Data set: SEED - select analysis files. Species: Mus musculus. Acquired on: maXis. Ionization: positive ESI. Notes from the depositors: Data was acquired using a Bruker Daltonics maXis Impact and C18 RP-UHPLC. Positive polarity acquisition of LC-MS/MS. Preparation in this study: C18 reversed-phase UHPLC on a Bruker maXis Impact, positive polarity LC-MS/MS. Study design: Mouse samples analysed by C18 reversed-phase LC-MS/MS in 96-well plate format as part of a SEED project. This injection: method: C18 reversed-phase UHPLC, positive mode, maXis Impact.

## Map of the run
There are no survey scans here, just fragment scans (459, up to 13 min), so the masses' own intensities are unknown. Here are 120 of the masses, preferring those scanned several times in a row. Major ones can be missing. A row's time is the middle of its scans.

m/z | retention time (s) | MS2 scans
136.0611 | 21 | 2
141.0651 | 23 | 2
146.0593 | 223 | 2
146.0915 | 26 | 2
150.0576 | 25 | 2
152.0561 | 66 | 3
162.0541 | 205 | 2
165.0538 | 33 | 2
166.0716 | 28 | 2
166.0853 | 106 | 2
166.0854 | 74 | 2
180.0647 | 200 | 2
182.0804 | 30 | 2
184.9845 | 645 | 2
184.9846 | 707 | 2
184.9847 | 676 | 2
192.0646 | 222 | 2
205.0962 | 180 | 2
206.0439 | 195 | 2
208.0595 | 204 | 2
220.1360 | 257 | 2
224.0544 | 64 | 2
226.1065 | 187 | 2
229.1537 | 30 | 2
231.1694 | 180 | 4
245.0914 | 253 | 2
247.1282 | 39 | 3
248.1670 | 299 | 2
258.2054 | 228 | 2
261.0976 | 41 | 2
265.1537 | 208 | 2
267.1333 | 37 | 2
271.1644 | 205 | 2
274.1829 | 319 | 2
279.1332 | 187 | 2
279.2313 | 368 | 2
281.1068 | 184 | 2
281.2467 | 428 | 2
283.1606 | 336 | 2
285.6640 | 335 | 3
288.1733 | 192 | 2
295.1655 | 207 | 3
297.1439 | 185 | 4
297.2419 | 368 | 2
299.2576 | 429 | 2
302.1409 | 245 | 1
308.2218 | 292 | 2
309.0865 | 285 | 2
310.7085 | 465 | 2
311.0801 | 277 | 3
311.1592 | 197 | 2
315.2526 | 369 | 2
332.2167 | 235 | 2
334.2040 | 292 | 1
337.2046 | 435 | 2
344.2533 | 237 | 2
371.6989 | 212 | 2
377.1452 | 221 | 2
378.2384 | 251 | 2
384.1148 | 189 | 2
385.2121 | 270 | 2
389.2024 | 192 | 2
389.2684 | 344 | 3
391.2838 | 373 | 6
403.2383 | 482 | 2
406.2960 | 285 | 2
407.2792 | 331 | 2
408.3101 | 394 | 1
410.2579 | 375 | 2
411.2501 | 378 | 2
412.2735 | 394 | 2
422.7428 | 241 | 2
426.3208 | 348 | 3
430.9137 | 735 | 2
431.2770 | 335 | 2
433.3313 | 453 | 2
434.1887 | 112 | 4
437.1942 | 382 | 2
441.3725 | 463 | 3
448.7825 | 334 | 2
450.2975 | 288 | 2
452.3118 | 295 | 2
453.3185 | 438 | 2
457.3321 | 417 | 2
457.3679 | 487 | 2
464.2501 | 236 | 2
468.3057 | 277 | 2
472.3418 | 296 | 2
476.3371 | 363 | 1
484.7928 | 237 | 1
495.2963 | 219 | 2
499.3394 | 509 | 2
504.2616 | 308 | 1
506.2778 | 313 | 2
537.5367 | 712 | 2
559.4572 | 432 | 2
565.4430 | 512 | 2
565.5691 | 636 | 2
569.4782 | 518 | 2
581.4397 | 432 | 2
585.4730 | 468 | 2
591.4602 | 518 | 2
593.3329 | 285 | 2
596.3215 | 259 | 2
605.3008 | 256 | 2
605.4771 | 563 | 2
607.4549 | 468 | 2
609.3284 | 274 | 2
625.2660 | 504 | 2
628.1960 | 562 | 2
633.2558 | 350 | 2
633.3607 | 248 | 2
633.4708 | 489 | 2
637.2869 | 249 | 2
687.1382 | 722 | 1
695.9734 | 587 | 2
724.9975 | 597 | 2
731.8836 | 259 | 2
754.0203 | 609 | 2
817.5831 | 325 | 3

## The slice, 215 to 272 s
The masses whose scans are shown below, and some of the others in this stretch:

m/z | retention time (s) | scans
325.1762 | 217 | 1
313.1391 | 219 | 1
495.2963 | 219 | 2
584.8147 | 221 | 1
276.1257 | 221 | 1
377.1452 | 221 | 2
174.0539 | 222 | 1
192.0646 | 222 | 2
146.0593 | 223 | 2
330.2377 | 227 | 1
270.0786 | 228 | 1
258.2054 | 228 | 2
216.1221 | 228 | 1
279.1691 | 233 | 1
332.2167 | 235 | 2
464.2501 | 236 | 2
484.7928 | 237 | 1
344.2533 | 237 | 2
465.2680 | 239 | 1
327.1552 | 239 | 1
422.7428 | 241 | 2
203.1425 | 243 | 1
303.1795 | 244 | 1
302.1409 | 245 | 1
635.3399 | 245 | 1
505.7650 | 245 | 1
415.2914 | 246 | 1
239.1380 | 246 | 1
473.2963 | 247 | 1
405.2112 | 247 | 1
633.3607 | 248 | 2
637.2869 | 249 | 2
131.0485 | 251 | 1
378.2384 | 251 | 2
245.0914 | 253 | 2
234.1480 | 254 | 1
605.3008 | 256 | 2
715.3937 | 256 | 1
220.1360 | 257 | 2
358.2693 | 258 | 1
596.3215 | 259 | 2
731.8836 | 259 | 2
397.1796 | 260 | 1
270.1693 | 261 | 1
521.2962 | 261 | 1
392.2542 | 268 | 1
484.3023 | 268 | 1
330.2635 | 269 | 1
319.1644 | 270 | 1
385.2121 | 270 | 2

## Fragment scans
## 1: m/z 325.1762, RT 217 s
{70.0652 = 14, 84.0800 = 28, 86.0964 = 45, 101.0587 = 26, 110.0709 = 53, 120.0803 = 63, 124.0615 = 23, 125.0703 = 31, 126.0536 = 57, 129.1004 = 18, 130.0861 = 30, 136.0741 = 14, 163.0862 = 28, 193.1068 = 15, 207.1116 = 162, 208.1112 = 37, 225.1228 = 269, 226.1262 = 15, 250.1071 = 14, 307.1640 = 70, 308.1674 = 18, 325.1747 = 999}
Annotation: Losses from the precursor: H2O to 307.1640. Small ions: 120.0803 C8H10N+, 86.0964 C5H12N+, 84.0800 C5H10N+, 70.0652 C4H8N+. Often a marker: 120.0803 (phenylalanine immonium), 86.0964 (leucine or isoleucine immonium); isomers are possible. Ranked ion formulas (unconfirmed): C16H25N2O5+ 0.43.

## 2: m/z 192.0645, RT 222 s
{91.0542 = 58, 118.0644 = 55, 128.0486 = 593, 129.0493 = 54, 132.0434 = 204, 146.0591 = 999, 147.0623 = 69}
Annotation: Level 2: (2-oxo-2,3-dihydro-1H-indol-3-yl)acetic acid | C10H9NO3 | [M+H]+ | O=C(O)CC1C(O)=Nc2ccccc21 The isomer 2-oxo-1,2,3,4-tetrahydroquinoline-4-carboxylic acid (O=C1CC(C(=O)O)c2ccccc2N1) fits about as well.
Fragment ions:
146.0591 C9H8NO+ (CH2O2 lost)
132.0434 C8H6NO+ (C2H4O2 lost)
128.0486 C9H6N+ (CH2O2 + H2O lost)
118.0644 C8H8N+ (C2H2O3 lost)
91.0542 C7H7+ (C3H3NO3 lost)

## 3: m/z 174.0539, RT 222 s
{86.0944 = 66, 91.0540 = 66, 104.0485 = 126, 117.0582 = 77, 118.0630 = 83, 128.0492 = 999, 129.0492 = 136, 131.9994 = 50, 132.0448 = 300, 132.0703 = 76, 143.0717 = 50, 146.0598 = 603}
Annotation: Elutes with scan 2, and the two masses fit one molecule, C10H9NO3, as [M+H]+ there and [M+H-H2O]+ here. So this ion is probably C10H8NO2+.
Fragment ions:
146.0598 C9H8NO+ (CO lost)
132.0448 C8H6NO+ (C2H2O lost)
128.0492 C9H6N+ (CH2O2 lost)
104.0485 C7H6N+ (C3H2O2 lost)
91.0540 C7H7+ (C3HNO2 lost)

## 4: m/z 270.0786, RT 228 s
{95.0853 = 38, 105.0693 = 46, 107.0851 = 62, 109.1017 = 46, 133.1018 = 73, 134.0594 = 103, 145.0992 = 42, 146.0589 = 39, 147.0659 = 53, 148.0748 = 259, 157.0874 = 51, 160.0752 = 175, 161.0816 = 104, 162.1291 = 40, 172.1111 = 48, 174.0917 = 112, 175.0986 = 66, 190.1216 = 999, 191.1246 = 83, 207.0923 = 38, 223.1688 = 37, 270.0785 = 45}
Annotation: Ion formula C12H16NO4S+; adduct and structure open. (p = 0.92).
Chance of each structure for C12H15NO4S [M+H]+:
CC1=CC(C)(C)Nc2ccc(OS(=O)(=O)O)cc21 (in silico), p=12%
something else, p=88%
Fragment ions:
270.0785 C12H16NO4S+ (precursor)
190.1216 C12H16NO+ (SO3 lost)
174.0917 C11H12NO+ (CH4O3S lost)
172.1111 C12H14N+ (H2O4S lost)
160.0752 C10H10NO+ (C2H6O3S lost)
148.0748 C9H10NO+ (C3H6O3S lost)
147.0659 C6H11O4+ (C6H5NS lost)
145.0992 C11H13+ (CH3NO4S lost)
134.0594 C8H8NO+ (C4H8O3S lost)
133.1018 C10H13+ (C2H3NO4S lost)
109.1017 C8H13+ (C4H3NO4S lost)
107.0851 C8H11+ (C4H5NO4S lost)
105.0693 C8H9+ (C4H7NO4S lost)

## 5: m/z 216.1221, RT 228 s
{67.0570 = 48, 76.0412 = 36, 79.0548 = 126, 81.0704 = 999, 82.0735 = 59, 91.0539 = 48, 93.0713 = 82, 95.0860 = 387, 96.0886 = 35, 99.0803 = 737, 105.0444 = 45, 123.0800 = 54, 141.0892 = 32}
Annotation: Ion formula C10H18NO4+; adduct and structure open. A better scan would help confirm this. (p = 0.95).
Fragment ions:
123.0800 C8H11O+ (C2H7NO3 lost)
99.0803 C6H11O+ (C4H7NO3 lost)
95.0860 C7H11+ (C3H7NO4 lost)
91.0539 C7H7+
81.0704 C6H9+ (C4H9NO4 lost)
79.0548 C6H7+ (C4H11NO4 lost)

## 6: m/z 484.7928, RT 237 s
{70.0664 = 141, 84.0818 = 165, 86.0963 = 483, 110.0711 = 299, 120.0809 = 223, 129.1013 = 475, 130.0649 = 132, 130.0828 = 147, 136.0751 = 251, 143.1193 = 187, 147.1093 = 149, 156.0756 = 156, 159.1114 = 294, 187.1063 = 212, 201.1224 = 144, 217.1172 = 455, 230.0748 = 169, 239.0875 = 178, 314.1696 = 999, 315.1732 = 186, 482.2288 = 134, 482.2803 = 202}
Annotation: Small ions: 130.0649 C9H8N+, 120.0809 C8H10N+, 86.0963 C5H12N+. Often a marker: 120.0809 (phenylalanine immonium), 86.0963 (leucine or isoleucine immonium); isomers are possible.

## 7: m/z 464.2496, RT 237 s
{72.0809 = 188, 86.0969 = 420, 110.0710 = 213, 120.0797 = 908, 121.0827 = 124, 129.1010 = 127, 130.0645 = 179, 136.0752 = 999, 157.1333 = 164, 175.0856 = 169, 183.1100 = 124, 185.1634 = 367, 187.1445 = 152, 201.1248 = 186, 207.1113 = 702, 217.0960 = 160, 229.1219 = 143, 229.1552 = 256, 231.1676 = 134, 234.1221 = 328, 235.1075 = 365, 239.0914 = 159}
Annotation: Likely formula C22H33N5O6 ([M+H]+, ion C22H34N5O6+). (p = 0.90).
Chance of each structure for C22H33N5O6 [M+H]+:
CC(C)CC(NC(=O)C(Cc1ccccc1)NC(=O)C(N)CC(N)=O)C(=O)NC(C)C(=O)O (in silico), p=11%
CCC(C)C(NC(=O)C(Cc1ccccc1)NC(=O)C(N)CC(N)=O)C(=O)NC(C)C(=O)O (in silico), p=4%
something else, p=85%
Fragment ions:
235.1075 C12H15N2O3+
234.1221 C12H16N3O2+
229.1552 C11H21N2O3+
229.1219 C15H17O2+
217.0960 C12H13N2O2+
207.1113 C11H15N2O2+
187.1445 C9H19N2O2+
185.1634 C10H21N2O+
175.0856 C10H11N2O+
157.1333 C8H17N2O+
136.0752 C8H10NO+
130.0645 C9H8N+
129.1010 C6H13N2O+
120.0797 C8H10N+
110.0710 C5H8N3+
86.0969 C5H12N+
72.0809 C4H10N+

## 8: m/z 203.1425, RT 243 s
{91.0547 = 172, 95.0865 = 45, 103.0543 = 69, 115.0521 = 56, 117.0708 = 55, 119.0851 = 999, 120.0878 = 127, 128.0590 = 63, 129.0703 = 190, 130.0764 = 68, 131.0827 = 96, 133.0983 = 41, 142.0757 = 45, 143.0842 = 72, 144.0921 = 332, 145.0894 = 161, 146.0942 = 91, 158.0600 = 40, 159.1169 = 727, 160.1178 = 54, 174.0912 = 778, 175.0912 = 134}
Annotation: Ion formula C14H19O+; adduct and structure open. (p = 1.00).
Fragment ions:
159.1169 C12H15+ (C2H4O lost)
143.0842 C11H11+ (C3H8O lost)
129.0703 C10H9+ (C4H10O lost)
119.0851 C9H11+ (C5H8O lost)
103.0543 C8H7+ (C6H12O lost)
91.0547 C7H7+ (C7H12O lost)

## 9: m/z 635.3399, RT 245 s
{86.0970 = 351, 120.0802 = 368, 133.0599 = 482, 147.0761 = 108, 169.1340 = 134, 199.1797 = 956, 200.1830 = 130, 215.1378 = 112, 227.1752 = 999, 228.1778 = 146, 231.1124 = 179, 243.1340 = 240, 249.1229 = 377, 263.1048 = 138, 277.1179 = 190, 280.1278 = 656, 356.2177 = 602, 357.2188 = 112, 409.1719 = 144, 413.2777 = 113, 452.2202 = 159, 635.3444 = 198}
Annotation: Likely formula C30H46N6O9 ([M+H]+, ion C30H47N6O9+). (p = 0.90).
Fragment ions:
635.3444 C30H47N6O9+ (precursor)
413.2777 C25H37N2O3+
409.1719 C18H25N4O7+
280.1278 C13H18N3O4+
249.1229 C13H17N2O3+
231.1124 C13H15N2O2+
227.1752 C12H23N2O2+
215.1378 C10H19N2O3+
199.1797 C11H23N2O+
169.1340 C9H17N2O+
147.0761 C5H11N2O3+
133.0599 C4H9N2O3+
120.0802 C8H10N+
86.0970 C5H12N+

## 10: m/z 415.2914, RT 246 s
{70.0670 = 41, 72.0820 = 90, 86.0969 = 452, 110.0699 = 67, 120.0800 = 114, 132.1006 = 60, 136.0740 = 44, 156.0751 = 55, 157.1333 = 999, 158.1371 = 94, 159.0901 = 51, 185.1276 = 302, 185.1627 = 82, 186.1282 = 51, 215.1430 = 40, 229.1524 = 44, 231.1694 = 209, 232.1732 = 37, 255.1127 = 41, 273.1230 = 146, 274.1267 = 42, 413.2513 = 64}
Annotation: Likely formula C20H38N4O5 ([M+H]+, ion C20H39N4O5+). (p = 0.97).
Fragment ions:
231.1694 C11H23N2O3+ (C9H16N2O2 lost)
229.1524 C11H21N2O3+ (C9H18N2O2 lost)
215.1430 C15H19O+
185.1627 C10H21N2O+
185.1276 C9H17N2O2+
159.0901 C10H11N2+
157.1333 C8H17N2O+
156.0751 C6H10N3O2+
132.1006 C6H14NO2+
120.0800 C8H10N+
110.0699 C5H8N3+
86.0969 C5H12N+

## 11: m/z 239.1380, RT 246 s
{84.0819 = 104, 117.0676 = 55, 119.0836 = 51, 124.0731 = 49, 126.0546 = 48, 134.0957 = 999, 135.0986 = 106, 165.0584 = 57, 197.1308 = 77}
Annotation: Small ions: 134.0957 C9H12N+. Ranked ion formulas (unconfirmed): C12H19N2O3+ 0.09.

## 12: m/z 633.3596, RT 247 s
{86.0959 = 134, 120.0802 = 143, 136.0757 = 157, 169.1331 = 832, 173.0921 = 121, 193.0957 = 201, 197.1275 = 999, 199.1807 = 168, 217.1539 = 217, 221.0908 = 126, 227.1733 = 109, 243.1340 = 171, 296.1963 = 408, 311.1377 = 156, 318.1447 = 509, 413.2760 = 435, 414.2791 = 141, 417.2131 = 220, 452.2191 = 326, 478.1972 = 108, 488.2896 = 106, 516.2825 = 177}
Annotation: Likely formula C31H48N6O8 ([M+H]+, ion C31H49N6O8+). (p = 0.92).
Chance of each structure for C31H48N6O8 [M+H]+:
CC(C)C(NC(=O)C(NC(=O)C(NC(=O)C1CCCN1C(=O)C(Cc1ccc(O)cc1)NC(=O)CN)C(C)C)C(C)C)C(=O)O (in silico), p=20%
something else, p=80%
Fragment ions:
488.2896 C30H38N3O3+
417.2131 C21H29N4O5+
318.1447 C16H20N3O4+
311.1377 C18H19N2O3+
296.1963 C15H26N3O3+
227.1733 C12H23N2O2+
221.0908 C11H13N2O3+
217.1539 C10H21N2O3+
199.1807 C11H23N2O+
197.1275 C10H17N2O2+
193.0957 C10H13N2O2+
173.0921 C7H13N2O3+
169.1331 C9H17N2O+
136.0757 C8H10NO+
120.0802 C8H10N+
86.0959 C5H12N+

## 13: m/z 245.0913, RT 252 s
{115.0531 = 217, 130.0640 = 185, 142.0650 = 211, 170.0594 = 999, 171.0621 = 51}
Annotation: Likely formula C13H12N2O3 ([M+H]+, ion C13H13N2O3+). (p = 0.99).
Fragment ions:
170.0594 C11H8NO+ (C2H5NO2 lost)
142.0650 C10H8N+ (C3H5NO3 lost)
130.0640 C9H8N+ (C4H5NO3 lost)
115.0531 C9H7+ (C4H6N2O3 lost)

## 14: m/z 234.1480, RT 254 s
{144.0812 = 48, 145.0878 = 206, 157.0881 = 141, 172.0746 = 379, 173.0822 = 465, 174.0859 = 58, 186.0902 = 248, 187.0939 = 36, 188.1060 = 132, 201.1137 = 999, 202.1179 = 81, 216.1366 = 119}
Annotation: Ion formula C14H20NO2+; adduct and structure open. (p = 1.00).
Fragment ions:
216.1366 C14H18NO+ (H2O lost)
188.1060 C12H14NO+ (C2H6O lost)
186.0902 C12H12NO+
172.0746 C11H10NO+
144.0812 C10H10N+ (C4H10O2 lost)

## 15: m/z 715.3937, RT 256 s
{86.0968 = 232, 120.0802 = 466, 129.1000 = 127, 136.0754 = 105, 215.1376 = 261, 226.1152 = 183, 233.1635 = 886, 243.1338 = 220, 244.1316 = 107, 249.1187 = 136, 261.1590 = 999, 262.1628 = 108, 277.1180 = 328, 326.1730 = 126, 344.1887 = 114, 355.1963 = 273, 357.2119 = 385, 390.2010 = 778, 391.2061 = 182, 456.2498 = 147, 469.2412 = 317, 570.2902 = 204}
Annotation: Small ions: 120.0802 C8H10N+, 86.0968 C5H12N+. Often a marker: 120.0802 (phenylalanine immonium), 86.0968 (leucine or isoleucine immonium); isomers are possible.

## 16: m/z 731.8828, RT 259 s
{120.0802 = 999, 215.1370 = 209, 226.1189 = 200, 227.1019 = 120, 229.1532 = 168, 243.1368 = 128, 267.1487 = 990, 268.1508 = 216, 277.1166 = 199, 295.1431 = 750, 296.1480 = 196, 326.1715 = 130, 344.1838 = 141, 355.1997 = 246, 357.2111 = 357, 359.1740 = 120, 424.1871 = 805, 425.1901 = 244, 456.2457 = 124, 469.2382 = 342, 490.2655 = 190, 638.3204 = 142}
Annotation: Small ions: 120.0802 C8H10N+. Often a marker: 120.0802 (phenylalanine immonium); isomers are possible.

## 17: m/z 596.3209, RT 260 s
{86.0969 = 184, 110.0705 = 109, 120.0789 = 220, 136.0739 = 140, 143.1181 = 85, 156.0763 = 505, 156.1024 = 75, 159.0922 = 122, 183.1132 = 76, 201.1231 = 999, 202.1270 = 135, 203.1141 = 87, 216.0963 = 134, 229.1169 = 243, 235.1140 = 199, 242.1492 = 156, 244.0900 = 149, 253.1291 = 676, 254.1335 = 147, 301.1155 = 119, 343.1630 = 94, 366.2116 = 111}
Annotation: Small ions: 156.1024 C8H14NO2+, 143.1181 C7H15N2O+, 86.0969 C5H12N+. Often a marker: 86.0969 (leucine or isoleucine immonium); isomers are possible.

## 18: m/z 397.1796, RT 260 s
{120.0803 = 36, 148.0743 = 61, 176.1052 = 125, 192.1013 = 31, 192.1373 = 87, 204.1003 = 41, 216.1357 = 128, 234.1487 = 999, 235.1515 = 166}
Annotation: Best ion formula, uncertain: C19H29N2O5S+. (p = 0.56).
Fragment ions:
234.1487 C14H20NO2+ (C5H9NO3S lost)
216.1357 C14H18NO+ (C5H11NO4S lost)
204.1003 C12H14NO2+ (C7H15NO3S lost)
192.1373 C12H18NO+
176.1052 C11H14NO+
148.0743 C9H10NO+

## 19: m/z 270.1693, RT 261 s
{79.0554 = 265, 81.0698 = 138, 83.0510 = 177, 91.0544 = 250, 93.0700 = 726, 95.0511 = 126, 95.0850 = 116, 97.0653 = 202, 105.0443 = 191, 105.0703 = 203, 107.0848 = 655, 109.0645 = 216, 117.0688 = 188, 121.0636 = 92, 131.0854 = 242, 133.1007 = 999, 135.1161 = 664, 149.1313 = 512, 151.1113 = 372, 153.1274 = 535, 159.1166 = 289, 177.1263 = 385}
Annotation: Ion formula C14H24NO4+; adduct and structure open. (p = 0.99).
Fragment ions:
177.1263 C12H17O+ (C2H7NO3 lost)
159.1166 C12H15+
153.1274 C10H17O+ (C4H7NO3 lost)
151.1113 C10H15O+ (C4H9NO3 lost)
149.1313 C11H17+ (C3H7NO4 lost)
135.1161 C10H15+ (C4H9NO4 lost)
133.1007 C10H13+ (C4H11NO4 lost)
131.0854 C10H11+
121.0636 C8H9O+ (C6H15NO3 lost)
117.0688 C9H9+
109.0645 C7H9O+ (C7H15NO3 lost)
107.0848 C8H11+ (C6H13NO4 lost)
105.0703 C8H9+ (C6H15NO4 lost)
97.0653 C6H9O+ (C8H15NO3 lost)
95.0850 C7H11+ (C7H13NO4 lost)
93.0700 C7H9+ (C7H15NO4 lost)
91.0544 C7H7+ (C7H17NO4 lost)
81.0698 C6H9+ (C8H15NO4 lost)

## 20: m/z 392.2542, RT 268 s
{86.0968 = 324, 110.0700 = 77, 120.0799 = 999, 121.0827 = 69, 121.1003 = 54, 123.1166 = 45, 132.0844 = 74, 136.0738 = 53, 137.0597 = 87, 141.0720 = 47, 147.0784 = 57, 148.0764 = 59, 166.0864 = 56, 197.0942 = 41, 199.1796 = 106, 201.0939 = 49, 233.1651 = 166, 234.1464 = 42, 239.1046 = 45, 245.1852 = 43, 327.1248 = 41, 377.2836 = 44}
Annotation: [M+H]+ of C21H33N3O4; a weak lead is Phe-Leu-Ile, CCC(C)C(NC(=O)C(CC(C)C)NC(=O)C(N)Cc1ccccc1)C(=O)O or something close to it. (p = 0.52).
Fragment ions:
245.1852 C12H25N2O3+ (C9H9NO lost)
234.1464 C14H20NO2+ (C7H14N2O2 lost)
233.1651 C14H21N2O+ (C7H13NO3 lost)
199.1796 C11H23N2O+ (C10H11NO3 lost)
197.0942 C14H13O+
166.0864 C9H12NO2+
137.0597 C8H9O2+
136.0738 C8H10NO+
123.1166 C9H15+
121.1003 C9H13+
120.0799 C8H10N+
110.0700 C5H8N3+
86.0968 C5H12N+

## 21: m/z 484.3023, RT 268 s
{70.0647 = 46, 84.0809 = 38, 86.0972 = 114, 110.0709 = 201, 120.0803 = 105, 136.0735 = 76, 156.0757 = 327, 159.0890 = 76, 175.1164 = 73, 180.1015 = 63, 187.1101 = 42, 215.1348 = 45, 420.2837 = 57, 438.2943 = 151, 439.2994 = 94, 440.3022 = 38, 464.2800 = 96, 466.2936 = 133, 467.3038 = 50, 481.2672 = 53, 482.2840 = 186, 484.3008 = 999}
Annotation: Losses from the precursor: H2O to 466.2936, CH2O2 to 438.2943, CH2O2 + H2O to 420.2837. Small ions: 120.0803 C8H10N+, 86.0972 C5H12N+, 84.0809 C5H10N+, 70.0647 C4H8N+. Often a marker: 120.0803 (phenylalanine immonium), 86.0972 (leucine or isoleucine immonium); isomers are possible.

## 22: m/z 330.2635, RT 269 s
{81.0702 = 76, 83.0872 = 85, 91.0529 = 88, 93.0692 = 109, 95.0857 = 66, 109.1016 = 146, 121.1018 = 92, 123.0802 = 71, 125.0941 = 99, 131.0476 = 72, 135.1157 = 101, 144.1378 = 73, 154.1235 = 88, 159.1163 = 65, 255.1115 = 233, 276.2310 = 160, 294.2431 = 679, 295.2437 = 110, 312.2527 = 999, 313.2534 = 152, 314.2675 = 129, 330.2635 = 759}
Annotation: Likely formula C18H35NO4 ([M+H]+, ion C18H36NO4+). (p = 0.72).
Fragment ions:
330.2635 C18H36NO4+ (precursor)
312.2527 C18H34NO3+ (H2O lost)
294.2431 C18H32NO2+ (2 H2O lost)
276.2310 C18H30NO+ (3 H2O lost)
159.1163 C12H15+
144.1378 C8H18NO+ (C10H18O3 lost)
135.1157 C10H15+
131.0476 C9H7O+
123.0802 C8H11O+
121.1018 C9H13+
109.1016 C8H13+
95.0857 C7H11+
93.0692 C7H9+
91.0529 C7H7+
81.0702 C6H9+

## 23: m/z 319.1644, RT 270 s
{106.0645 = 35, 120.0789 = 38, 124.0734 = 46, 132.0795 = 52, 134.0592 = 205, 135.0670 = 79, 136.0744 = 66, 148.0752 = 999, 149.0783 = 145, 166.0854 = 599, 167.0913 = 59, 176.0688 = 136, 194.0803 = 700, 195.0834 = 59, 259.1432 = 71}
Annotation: Likely formula C17H22N2O4 ([M+H]+, ion C17H23N2O4+). (p = 0.88).
Fragment ions:
259.1432 C15H19N2O2+ (C2H4O2 lost)
194.0803 C10H12NO3+ (C7H11NO lost)
176.0688 C10H10NO2+ (C7H13NO2 lost)
166.0854 C9H12NO2+ (C8H11NO2 lost)
148.0752 C9H10NO+ (C8H13NO3 lost)
136.0744 C8H10NO+ (C9H13NO3 lost)
134.0592 C8H8NO+ (C9H15NO3 lost)
132.0795 C9H10N+ (C8H13NO4 lost)

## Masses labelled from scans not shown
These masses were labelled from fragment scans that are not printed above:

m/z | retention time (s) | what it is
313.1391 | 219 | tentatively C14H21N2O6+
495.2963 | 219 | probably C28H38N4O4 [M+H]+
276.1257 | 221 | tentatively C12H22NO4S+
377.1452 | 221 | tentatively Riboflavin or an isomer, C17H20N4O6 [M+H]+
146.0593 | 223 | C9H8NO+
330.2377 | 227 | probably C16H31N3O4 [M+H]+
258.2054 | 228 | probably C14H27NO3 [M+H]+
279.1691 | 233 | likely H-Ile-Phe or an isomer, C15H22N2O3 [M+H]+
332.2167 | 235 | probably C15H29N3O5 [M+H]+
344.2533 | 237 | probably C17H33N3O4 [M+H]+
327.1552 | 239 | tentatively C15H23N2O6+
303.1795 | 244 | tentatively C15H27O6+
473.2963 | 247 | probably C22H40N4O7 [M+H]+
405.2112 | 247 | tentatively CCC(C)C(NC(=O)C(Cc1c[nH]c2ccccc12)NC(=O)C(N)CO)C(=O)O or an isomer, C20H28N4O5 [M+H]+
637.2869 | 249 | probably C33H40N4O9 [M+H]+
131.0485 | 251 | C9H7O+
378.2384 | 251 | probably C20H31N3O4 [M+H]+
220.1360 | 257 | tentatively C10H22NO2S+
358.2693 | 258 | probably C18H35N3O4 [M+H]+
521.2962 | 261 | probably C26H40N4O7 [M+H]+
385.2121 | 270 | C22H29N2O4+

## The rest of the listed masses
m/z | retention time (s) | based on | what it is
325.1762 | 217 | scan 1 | unknown
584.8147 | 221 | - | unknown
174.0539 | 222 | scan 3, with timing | probably [M+H-H2O]+ of the molecule that gives 192.0646 (putatively (2-oxo-2,3-dihydro-1H-indol-3-yl)acetic acid or an isomer)
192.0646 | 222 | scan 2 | putatively (2-oxo-2,3-dihydro-1H-indol-3-yl)acetic acid or an isomer, C10H9NO3 [M+H]+
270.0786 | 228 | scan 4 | C12H16NO4S+
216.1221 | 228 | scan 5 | probably C10H18NO4+
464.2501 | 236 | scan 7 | probably C22H33N5O6 [M+H]+
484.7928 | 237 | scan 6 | unknown
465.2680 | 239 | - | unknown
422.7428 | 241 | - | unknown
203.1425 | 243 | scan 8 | C14H19O+
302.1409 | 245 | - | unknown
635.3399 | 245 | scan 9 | probably C30H46N6O9 [M+H]+
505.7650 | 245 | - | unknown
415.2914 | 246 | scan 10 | probably C20H38N4O5 [M+H]+
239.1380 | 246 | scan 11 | unknown
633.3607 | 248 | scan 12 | probably C31H48N6O8 [M+H]+
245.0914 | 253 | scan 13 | probably C13H12N2O3 [M+H]+
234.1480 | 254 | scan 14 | C14H20NO2+
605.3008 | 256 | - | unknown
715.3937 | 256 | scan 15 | unknown
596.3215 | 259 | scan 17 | unknown
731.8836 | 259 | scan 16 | unknown
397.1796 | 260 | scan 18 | tentatively C19H29N2O5S+
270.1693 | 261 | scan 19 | C14H24NO4+
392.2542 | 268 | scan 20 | tentatively Phe-Leu-Ile or an isomer, C21H33N3O4 [M+H]+
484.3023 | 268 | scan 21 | unknown
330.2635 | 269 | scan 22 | probably C18H35NO4 [M+H]+
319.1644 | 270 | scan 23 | probably C17H22N2O4 [M+H]+

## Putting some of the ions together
- At 222 s, 2 masses probably come from one molecule, putatively (2-oxo-2,3-dihydro-1H-indol-3-yl)acetic acid or an isomer (C10H9NO3): 192.0646 [M+H]+ and 174.0539 [M+H-H2O]+.